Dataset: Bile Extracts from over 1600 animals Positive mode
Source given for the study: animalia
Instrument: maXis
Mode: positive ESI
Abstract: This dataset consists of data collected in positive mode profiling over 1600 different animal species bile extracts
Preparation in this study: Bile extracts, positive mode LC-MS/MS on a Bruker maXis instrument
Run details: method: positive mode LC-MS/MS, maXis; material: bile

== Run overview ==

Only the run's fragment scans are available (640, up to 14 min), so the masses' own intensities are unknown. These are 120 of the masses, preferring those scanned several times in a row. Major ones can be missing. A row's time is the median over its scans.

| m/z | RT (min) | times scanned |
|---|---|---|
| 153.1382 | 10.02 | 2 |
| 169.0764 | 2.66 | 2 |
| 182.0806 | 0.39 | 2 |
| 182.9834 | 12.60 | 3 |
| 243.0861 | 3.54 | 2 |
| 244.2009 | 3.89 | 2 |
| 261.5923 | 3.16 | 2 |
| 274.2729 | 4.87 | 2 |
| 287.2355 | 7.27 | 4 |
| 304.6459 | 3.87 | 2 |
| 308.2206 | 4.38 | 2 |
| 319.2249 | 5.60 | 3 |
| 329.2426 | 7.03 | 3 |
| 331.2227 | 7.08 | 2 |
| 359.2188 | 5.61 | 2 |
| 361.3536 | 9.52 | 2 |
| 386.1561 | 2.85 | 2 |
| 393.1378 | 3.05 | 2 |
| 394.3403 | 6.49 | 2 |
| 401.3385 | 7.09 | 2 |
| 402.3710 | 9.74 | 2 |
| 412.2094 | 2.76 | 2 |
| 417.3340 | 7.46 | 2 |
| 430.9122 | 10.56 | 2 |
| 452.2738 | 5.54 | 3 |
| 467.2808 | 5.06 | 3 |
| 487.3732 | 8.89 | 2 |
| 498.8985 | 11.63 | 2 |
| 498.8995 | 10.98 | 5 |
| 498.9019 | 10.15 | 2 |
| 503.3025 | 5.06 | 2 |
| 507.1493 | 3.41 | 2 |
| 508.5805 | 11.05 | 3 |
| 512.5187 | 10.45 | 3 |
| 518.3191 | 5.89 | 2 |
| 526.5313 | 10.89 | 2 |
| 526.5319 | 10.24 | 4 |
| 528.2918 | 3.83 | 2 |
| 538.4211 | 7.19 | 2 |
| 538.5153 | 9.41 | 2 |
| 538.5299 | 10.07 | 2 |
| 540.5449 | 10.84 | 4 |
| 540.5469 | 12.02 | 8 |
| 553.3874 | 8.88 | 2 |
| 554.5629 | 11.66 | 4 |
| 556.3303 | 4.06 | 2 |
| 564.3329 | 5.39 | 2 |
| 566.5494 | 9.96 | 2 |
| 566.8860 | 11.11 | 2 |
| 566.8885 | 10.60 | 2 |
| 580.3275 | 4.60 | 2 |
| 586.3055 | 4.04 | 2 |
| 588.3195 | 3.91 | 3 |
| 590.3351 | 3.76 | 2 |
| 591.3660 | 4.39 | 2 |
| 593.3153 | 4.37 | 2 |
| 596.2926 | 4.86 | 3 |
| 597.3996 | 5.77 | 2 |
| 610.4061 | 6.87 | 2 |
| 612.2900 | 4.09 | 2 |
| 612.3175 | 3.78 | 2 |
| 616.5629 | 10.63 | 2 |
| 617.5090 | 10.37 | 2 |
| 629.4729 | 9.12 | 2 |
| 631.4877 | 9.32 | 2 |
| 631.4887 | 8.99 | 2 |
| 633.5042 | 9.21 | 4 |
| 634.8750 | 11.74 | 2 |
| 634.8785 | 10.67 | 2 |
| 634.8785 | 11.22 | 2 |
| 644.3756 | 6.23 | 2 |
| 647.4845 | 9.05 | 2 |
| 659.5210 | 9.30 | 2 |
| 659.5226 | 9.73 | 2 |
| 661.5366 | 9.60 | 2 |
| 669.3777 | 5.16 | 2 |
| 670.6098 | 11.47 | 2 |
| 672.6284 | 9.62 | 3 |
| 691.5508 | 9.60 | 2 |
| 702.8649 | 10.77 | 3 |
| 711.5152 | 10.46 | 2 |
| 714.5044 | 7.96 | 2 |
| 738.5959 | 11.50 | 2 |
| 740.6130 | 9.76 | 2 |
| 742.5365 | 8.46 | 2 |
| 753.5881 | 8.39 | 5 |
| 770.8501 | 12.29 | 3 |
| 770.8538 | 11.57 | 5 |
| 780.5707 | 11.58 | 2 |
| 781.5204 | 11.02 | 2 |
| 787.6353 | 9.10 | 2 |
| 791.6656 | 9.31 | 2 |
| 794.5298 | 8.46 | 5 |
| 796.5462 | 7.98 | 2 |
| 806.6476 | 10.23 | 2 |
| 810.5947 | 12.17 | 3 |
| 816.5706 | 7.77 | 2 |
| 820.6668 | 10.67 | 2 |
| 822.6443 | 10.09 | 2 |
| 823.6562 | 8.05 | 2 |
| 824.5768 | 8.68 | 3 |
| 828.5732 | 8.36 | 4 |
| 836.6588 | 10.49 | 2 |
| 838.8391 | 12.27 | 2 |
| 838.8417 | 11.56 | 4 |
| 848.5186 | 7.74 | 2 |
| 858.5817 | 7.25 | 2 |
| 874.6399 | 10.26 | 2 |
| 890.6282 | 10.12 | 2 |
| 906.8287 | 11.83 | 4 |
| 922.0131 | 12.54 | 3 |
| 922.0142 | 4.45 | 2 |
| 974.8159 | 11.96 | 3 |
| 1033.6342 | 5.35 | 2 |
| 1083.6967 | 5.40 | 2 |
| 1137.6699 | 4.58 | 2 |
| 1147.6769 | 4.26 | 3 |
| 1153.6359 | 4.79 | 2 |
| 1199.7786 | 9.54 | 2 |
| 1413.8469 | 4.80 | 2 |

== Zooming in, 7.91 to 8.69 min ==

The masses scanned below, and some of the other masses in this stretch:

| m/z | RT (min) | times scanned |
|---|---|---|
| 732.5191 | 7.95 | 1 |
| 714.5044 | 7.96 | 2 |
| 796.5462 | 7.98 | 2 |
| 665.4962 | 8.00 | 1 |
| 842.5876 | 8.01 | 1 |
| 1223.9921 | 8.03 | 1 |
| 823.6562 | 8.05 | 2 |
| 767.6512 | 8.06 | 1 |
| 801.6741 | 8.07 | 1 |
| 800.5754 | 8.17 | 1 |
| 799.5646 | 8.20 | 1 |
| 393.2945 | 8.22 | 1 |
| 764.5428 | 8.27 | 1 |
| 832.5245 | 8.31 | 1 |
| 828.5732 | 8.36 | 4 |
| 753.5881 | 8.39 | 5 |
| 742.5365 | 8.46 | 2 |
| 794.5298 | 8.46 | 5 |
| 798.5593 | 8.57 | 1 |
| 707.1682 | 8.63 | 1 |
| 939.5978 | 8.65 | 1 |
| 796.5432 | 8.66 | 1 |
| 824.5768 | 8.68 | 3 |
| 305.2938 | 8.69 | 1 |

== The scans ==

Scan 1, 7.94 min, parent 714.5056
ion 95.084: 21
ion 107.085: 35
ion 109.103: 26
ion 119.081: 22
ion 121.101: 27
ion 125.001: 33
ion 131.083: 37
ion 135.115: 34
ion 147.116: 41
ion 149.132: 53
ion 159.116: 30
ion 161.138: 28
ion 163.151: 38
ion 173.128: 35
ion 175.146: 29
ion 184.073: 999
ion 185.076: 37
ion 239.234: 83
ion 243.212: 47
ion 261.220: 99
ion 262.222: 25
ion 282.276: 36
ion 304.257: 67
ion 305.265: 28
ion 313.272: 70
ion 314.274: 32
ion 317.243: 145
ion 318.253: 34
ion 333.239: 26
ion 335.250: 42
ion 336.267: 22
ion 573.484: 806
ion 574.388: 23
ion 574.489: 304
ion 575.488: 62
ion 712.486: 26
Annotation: Ion formula C39H73NO8P+; adduct and structure open.
Peak assignments: 573.484: C37H65O4+ loss of C2H8NO4P | 317.243: C21H33O2+ | 313.272: C19H37O3+ | 261.220: C18H29O+ | 243.212: C18H27+ | 239.234: C16H31O+ | 149.132: C11H17+ | 147.116: C11H15+

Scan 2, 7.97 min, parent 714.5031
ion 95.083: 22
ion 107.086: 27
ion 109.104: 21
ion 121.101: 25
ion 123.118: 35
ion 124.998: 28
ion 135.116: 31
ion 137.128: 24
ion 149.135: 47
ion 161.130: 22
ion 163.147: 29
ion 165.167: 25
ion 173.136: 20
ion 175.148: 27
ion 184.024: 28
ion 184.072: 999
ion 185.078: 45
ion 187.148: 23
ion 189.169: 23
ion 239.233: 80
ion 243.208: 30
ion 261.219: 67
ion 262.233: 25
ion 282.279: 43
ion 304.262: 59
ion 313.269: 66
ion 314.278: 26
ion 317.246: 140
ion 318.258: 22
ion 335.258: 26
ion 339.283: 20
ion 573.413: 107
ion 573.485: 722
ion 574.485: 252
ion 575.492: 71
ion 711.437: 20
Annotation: Ion formula C39H73NO8P+; adduct and structure open.
Peak assignments: 573.485: C37H65O4+ loss of C2H8NO4P | 317.246: C21H33O2+ | 304.262: C20H34NO+ | 282.279: C18H36NO+ | 261.219: C18H29O+

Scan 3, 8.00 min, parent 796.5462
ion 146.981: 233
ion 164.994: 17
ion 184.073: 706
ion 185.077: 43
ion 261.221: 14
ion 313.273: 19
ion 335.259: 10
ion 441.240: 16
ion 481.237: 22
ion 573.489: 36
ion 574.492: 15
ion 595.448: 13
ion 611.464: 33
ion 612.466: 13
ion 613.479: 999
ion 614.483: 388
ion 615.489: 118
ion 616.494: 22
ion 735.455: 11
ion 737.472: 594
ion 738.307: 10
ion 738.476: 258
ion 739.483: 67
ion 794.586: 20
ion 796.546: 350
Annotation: Tentatively the lipid PC 34:2;O (C42H80NO9P, [M+Na]+).
Peak assignments: 796.546: C42H80NNaO9P+ (precursor) | 739.483: C39H73NaO9P+ loss of C3H7N | 737.472: C39H71NaO9P+ loss of C3H9N | 146.981: C2H5NaO4P+

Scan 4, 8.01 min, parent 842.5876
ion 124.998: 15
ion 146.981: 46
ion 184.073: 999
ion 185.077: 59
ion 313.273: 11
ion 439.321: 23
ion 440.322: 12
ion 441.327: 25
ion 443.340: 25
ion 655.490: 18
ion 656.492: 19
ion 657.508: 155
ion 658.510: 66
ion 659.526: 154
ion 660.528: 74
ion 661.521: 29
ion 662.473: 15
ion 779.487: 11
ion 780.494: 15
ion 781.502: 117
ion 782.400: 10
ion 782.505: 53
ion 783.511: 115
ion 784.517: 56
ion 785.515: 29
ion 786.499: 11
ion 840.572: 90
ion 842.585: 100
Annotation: Probably PC 38:4;O2, C46H84NO10P, as [M+H]+.
Peak assignments: 842.585: C46H85NO10P+ (precursor) | 783.511: C43H76O10P+ loss of C3H9N

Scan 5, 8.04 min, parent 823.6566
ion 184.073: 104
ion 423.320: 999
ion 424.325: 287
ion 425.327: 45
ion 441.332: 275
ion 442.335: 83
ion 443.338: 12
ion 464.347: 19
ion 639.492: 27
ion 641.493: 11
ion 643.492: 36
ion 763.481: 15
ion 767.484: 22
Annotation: Ion formula C54H88NaO4+; adduct and structure open.

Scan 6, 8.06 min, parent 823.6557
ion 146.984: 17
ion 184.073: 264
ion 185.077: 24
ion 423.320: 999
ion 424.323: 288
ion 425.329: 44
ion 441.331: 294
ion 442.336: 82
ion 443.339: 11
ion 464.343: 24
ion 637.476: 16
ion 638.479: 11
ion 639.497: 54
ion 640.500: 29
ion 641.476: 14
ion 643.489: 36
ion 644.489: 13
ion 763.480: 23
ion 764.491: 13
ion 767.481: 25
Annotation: Ion formula C54H88NaO4+; adduct and structure open.

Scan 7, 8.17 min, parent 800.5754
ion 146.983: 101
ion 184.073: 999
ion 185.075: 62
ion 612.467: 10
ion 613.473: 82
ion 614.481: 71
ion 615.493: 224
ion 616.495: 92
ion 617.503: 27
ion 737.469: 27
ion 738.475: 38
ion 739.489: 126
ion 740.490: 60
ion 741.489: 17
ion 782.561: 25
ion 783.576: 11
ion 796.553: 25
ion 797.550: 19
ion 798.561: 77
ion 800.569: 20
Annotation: Probably PC 36:3;O, C44H82NO9P, as [M+H]+.
Peak assignments: 800.569: C44H83NO9P+ (precursor) | 615.493: C39H67O5+ | 613.473: C32H70O8P+ loss of C12H13NO | 146.983: C4H4O4P+

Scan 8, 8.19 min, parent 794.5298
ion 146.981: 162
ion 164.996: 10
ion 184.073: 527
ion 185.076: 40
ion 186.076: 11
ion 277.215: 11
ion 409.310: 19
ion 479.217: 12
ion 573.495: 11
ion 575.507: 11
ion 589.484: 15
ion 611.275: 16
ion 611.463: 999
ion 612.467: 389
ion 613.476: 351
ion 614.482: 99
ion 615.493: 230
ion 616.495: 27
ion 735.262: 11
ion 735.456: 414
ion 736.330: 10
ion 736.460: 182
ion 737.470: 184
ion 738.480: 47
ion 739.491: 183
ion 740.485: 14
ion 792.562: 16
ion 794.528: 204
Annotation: Ion formula probably C42H78NNaO9P+. Another ion of the same compound would help confirm this.
Peak assignments: 794.528: C42H78NNaO9P+ (precursor) | 737.470: C39H71NaO9P+ loss of C3H7N | 735.456: C39H69NaO9P+ loss of C3H9N | 146.981: C2H5NaO4P+

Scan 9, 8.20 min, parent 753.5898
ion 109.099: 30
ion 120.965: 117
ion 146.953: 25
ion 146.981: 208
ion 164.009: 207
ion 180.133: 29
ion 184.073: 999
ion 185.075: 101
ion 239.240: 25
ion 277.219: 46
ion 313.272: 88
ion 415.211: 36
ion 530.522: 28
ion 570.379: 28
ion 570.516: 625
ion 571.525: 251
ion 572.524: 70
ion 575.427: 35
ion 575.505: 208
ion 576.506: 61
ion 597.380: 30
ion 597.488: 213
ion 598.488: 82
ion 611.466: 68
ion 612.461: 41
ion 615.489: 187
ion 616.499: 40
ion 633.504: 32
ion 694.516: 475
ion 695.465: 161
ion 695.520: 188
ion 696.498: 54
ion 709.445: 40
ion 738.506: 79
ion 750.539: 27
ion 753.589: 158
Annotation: Ion formula probably C41H83N2NaO6P+. A better scan would help confirm this.
Peak assignments: 753.589: C41H83N2NaO6P+ (precursor) | 694.516: C38H74NNaO6P+ loss of C3H9N

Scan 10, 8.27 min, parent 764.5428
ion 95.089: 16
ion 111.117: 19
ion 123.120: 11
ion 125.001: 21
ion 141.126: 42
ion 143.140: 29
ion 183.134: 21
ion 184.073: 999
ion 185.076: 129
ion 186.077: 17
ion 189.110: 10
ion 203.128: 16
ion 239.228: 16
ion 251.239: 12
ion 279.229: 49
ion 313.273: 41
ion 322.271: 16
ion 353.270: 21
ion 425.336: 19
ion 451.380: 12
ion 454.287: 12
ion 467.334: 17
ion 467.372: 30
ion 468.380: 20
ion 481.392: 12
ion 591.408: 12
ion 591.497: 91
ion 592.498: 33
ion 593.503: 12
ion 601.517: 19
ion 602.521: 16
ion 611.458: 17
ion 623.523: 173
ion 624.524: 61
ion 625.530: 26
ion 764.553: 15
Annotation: Ion formula probably C40H79NO10P+. Likely class: Glycerophospholipids.
Peak assignments: 623.523: C38H71O6+ loss of C2H8NO4P | 591.497: C37H67O5+ | 313.273: C19H37O3+ | 279.229: C18H31O2+ | 141.126: C9H17O+

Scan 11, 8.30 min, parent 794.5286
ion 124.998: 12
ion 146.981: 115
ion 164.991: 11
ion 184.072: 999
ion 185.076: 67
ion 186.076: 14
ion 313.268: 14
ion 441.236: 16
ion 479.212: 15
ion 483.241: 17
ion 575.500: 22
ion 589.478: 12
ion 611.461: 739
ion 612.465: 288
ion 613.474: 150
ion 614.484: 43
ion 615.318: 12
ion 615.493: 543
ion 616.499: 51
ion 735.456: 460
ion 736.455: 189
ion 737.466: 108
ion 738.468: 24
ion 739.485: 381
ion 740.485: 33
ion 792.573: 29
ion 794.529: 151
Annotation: Ion formula probably C42H78NNaO9P+. Another ion of the same compound would help confirm this.
Peak assignments: 794.529: C42H78NNaO9P+ (precursor) | 737.466: C39H71NaO9P+ loss of C3H7N | 736.455: C38H68NNaO9P+ loss of C4H10 | 735.456: C39H69NaO9P+ loss of C3H9N | 146.981: C2H5NaO4P+

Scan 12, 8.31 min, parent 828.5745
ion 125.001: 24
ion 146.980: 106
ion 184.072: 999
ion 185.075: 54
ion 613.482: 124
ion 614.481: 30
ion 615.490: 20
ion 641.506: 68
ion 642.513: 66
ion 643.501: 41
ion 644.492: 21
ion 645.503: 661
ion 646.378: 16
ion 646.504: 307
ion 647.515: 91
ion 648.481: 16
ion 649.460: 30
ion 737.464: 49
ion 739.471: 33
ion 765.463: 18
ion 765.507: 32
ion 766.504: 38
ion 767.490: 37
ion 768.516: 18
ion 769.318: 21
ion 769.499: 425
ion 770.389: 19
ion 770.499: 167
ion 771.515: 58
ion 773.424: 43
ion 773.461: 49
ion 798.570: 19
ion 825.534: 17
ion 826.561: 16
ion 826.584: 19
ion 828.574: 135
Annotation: Losses from the precursor: C3H9N to 769.499. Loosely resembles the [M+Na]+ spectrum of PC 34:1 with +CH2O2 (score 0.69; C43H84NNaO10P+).

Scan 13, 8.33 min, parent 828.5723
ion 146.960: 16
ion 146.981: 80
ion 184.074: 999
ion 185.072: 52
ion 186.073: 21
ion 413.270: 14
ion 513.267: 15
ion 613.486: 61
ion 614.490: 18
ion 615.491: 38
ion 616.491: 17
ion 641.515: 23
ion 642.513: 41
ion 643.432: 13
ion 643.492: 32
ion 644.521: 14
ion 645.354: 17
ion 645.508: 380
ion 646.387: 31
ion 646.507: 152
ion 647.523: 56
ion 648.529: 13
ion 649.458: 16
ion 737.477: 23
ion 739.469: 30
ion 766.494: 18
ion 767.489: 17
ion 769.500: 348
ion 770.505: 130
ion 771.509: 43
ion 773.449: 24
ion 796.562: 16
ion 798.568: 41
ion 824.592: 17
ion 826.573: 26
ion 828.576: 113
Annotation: Ion formula probably C43H84NNaO10P+. Another ion of the same compound would help confirm this.
Peak assignments: 798.568: C42H82NNaO9P+ loss of CH2O | 769.500: C40H75NaO10P+ loss of C3H9N | 146.981: C2H5NaO4P+

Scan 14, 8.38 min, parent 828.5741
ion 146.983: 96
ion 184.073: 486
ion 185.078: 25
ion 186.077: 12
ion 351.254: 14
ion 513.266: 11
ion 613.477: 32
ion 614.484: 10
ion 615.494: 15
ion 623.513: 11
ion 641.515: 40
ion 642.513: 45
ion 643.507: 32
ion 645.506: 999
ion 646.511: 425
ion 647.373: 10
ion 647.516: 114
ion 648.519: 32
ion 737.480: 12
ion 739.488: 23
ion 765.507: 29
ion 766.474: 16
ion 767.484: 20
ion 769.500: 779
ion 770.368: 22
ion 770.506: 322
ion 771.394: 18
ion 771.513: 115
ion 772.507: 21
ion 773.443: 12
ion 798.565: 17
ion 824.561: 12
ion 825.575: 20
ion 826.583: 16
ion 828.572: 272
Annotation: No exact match. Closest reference: PC 34:1 ([M+Na]+ 782.5670), shifted by +46.0055 (+CH2O2). Formula C43H84NO10P, [M+Na]+. The link is tentative.
Peak assignments: 828.572: C43H84NNaO10P+ (precursor) | 769.500: C40H75NaO10P+ loss of C3H9N

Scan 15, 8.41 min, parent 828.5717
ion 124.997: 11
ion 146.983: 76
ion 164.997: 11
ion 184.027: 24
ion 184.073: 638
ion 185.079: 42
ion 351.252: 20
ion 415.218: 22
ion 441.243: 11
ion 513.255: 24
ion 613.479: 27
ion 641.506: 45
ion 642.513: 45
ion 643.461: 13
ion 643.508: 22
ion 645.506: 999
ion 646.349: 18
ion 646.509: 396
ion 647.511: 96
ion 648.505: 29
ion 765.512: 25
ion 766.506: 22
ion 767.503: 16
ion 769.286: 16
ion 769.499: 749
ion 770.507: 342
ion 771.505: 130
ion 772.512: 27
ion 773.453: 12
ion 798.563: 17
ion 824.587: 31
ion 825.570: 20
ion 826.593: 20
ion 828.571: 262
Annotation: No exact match. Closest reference: PC 34:1 ([M+Na]+ 782.5670), shifted by +46.0055 (+CH2O2). So [M+Na]+ of C43H84NO10P. The link is tentative.
Peak assignments: 828.571: C43H84NNaO10P+ (precursor) | 769.499: C40H75NaO10P+ loss of C3H9N

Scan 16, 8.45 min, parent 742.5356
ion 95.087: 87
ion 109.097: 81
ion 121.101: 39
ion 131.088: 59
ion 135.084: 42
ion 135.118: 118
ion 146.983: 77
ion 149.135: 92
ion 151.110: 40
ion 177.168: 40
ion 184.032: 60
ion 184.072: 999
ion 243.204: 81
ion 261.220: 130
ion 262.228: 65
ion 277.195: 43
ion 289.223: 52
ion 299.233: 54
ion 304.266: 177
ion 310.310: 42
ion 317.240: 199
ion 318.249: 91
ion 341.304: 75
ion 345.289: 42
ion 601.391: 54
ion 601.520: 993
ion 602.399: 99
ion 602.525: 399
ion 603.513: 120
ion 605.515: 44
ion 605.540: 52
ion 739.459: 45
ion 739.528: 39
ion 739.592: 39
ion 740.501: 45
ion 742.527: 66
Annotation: Ion formula C41H77NO8P+; adduct and structure open.
Peak assignments: 742.527: C41H77NO8P+ (precursor) | 605.515: C38H69O5+ loss of C3H8NO3P | 601.520: C39H69O4+ loss of C2H8NO4P | 601.391: C32H58O8P+ loss of C9H19N | 341.304: C21H41O3+ | 310.310: C20H40NO+ | 261.220: C18H29O+ | 146.983: C4H4O4P+ | 135.118: C10H15+

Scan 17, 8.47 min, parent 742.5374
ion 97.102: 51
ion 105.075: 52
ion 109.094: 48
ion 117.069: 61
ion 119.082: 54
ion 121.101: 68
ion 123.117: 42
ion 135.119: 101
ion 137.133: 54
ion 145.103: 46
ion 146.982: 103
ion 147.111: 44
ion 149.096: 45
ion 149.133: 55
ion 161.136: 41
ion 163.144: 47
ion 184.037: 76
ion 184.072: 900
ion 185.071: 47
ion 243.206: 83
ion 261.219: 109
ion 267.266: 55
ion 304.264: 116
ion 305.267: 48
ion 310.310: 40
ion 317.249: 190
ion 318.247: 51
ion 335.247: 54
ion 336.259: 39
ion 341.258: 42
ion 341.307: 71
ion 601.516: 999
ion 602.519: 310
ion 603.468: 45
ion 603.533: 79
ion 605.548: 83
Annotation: Ion formula C41H77NO8P+; adduct and structure open.
Peak assignments: 605.548: C39H73O4+ loss of C2H4NO4P | 603.533: C39H71O4+ loss of C2H6NO4P | 601.516: C39H69O4+ loss of C2H8NO4P | 317.249: C21H33O2+ | 310.310: C20H40NO+ | 304.264: C20H34NO+ | 267.266: C18H35O+ | 261.219: C18H29O+ | 149.133: C11H17+ | 149.096: C10H13O+ | 146.982: C4H4O4P+ | 137.133: C10H17+ | 123.117: C9H15+ | 121.101: C9H13+ | 117.069: C9H9+ | 97.102: C7H13+

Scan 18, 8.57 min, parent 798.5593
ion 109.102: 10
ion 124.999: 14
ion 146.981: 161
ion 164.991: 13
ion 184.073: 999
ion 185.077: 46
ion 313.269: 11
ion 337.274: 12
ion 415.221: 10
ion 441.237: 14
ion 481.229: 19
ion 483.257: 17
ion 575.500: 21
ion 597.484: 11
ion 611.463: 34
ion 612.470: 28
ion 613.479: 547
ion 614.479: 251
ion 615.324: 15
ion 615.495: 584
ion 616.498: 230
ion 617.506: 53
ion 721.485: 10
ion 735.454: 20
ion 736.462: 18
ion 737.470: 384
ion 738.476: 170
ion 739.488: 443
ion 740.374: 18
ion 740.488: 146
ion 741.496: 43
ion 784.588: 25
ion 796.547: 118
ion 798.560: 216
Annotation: Ion formula C42H82NNaO9P+; adduct and structure open.
Peak assignments: 798.560: C42H82NNaO9P+ (precursor) | 741.496: C39H75NaO9P+ loss of C3H7N | 739.488: C39H73NaO9P+ loss of C3H9N | 146.981: C2H5NaO4P+

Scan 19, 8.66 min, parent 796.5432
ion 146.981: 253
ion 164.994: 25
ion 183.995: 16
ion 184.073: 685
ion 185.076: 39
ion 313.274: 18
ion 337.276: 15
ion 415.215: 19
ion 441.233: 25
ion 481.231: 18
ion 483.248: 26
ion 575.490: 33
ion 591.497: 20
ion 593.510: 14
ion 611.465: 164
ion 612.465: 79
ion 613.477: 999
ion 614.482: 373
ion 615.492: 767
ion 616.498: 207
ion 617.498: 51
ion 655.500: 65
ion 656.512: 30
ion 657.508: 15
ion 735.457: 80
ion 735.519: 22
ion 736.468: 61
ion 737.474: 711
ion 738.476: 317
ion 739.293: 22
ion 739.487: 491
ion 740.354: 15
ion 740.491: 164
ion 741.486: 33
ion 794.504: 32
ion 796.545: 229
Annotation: Ion C42H80NNaO9P+, likely [M+Na]+ of C42H80NO9P; structure open. Likely class: Glycerophospholipids.
Peak assignments: 796.545: C42H80NNaO9P+ (precursor) | 739.487: C39H73NaO9P+ loss of C3H7N | 737.474: C39H71NaO9P+ loss of C3H9N | 146.981: C2H5NaO4P+

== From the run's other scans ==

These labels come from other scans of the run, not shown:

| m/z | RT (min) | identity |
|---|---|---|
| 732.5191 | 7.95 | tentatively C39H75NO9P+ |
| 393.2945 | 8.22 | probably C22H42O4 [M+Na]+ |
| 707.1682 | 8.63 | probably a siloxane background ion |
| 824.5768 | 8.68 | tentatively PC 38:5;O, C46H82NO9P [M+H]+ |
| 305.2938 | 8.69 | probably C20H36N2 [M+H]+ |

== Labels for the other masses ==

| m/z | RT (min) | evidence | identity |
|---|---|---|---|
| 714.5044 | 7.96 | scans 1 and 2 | C39H73NO8P+ |
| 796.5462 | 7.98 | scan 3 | tentatively PC 34:2;O, C42H80NO9P [M+Na]+ |
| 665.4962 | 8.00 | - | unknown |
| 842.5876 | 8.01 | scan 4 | likely PC 38:4;O2, C46H84NO10P [M+H]+ |
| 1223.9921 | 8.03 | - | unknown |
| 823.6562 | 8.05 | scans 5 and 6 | C54H88NaO4+ |
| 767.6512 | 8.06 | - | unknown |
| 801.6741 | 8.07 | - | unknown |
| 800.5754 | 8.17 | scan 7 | likely PC 36:3;O, C44H82NO9P [M+H]+ |
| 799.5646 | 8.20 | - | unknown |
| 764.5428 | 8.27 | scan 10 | tentatively C40H79NO10P+ |
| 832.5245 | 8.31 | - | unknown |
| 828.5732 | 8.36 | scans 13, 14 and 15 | probably C43H84NO10P [M+Na]+ |
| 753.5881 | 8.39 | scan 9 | tentatively C41H83N2NaO6P+ |
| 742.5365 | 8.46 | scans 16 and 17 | C41H77NO8P+ |
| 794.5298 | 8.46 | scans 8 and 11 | tentatively C42H78NNaO9P+ |
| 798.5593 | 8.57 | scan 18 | C42H82NNaO9P+ |
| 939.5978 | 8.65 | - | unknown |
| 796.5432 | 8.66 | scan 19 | probably C42H80NO9P [M+Na]+ |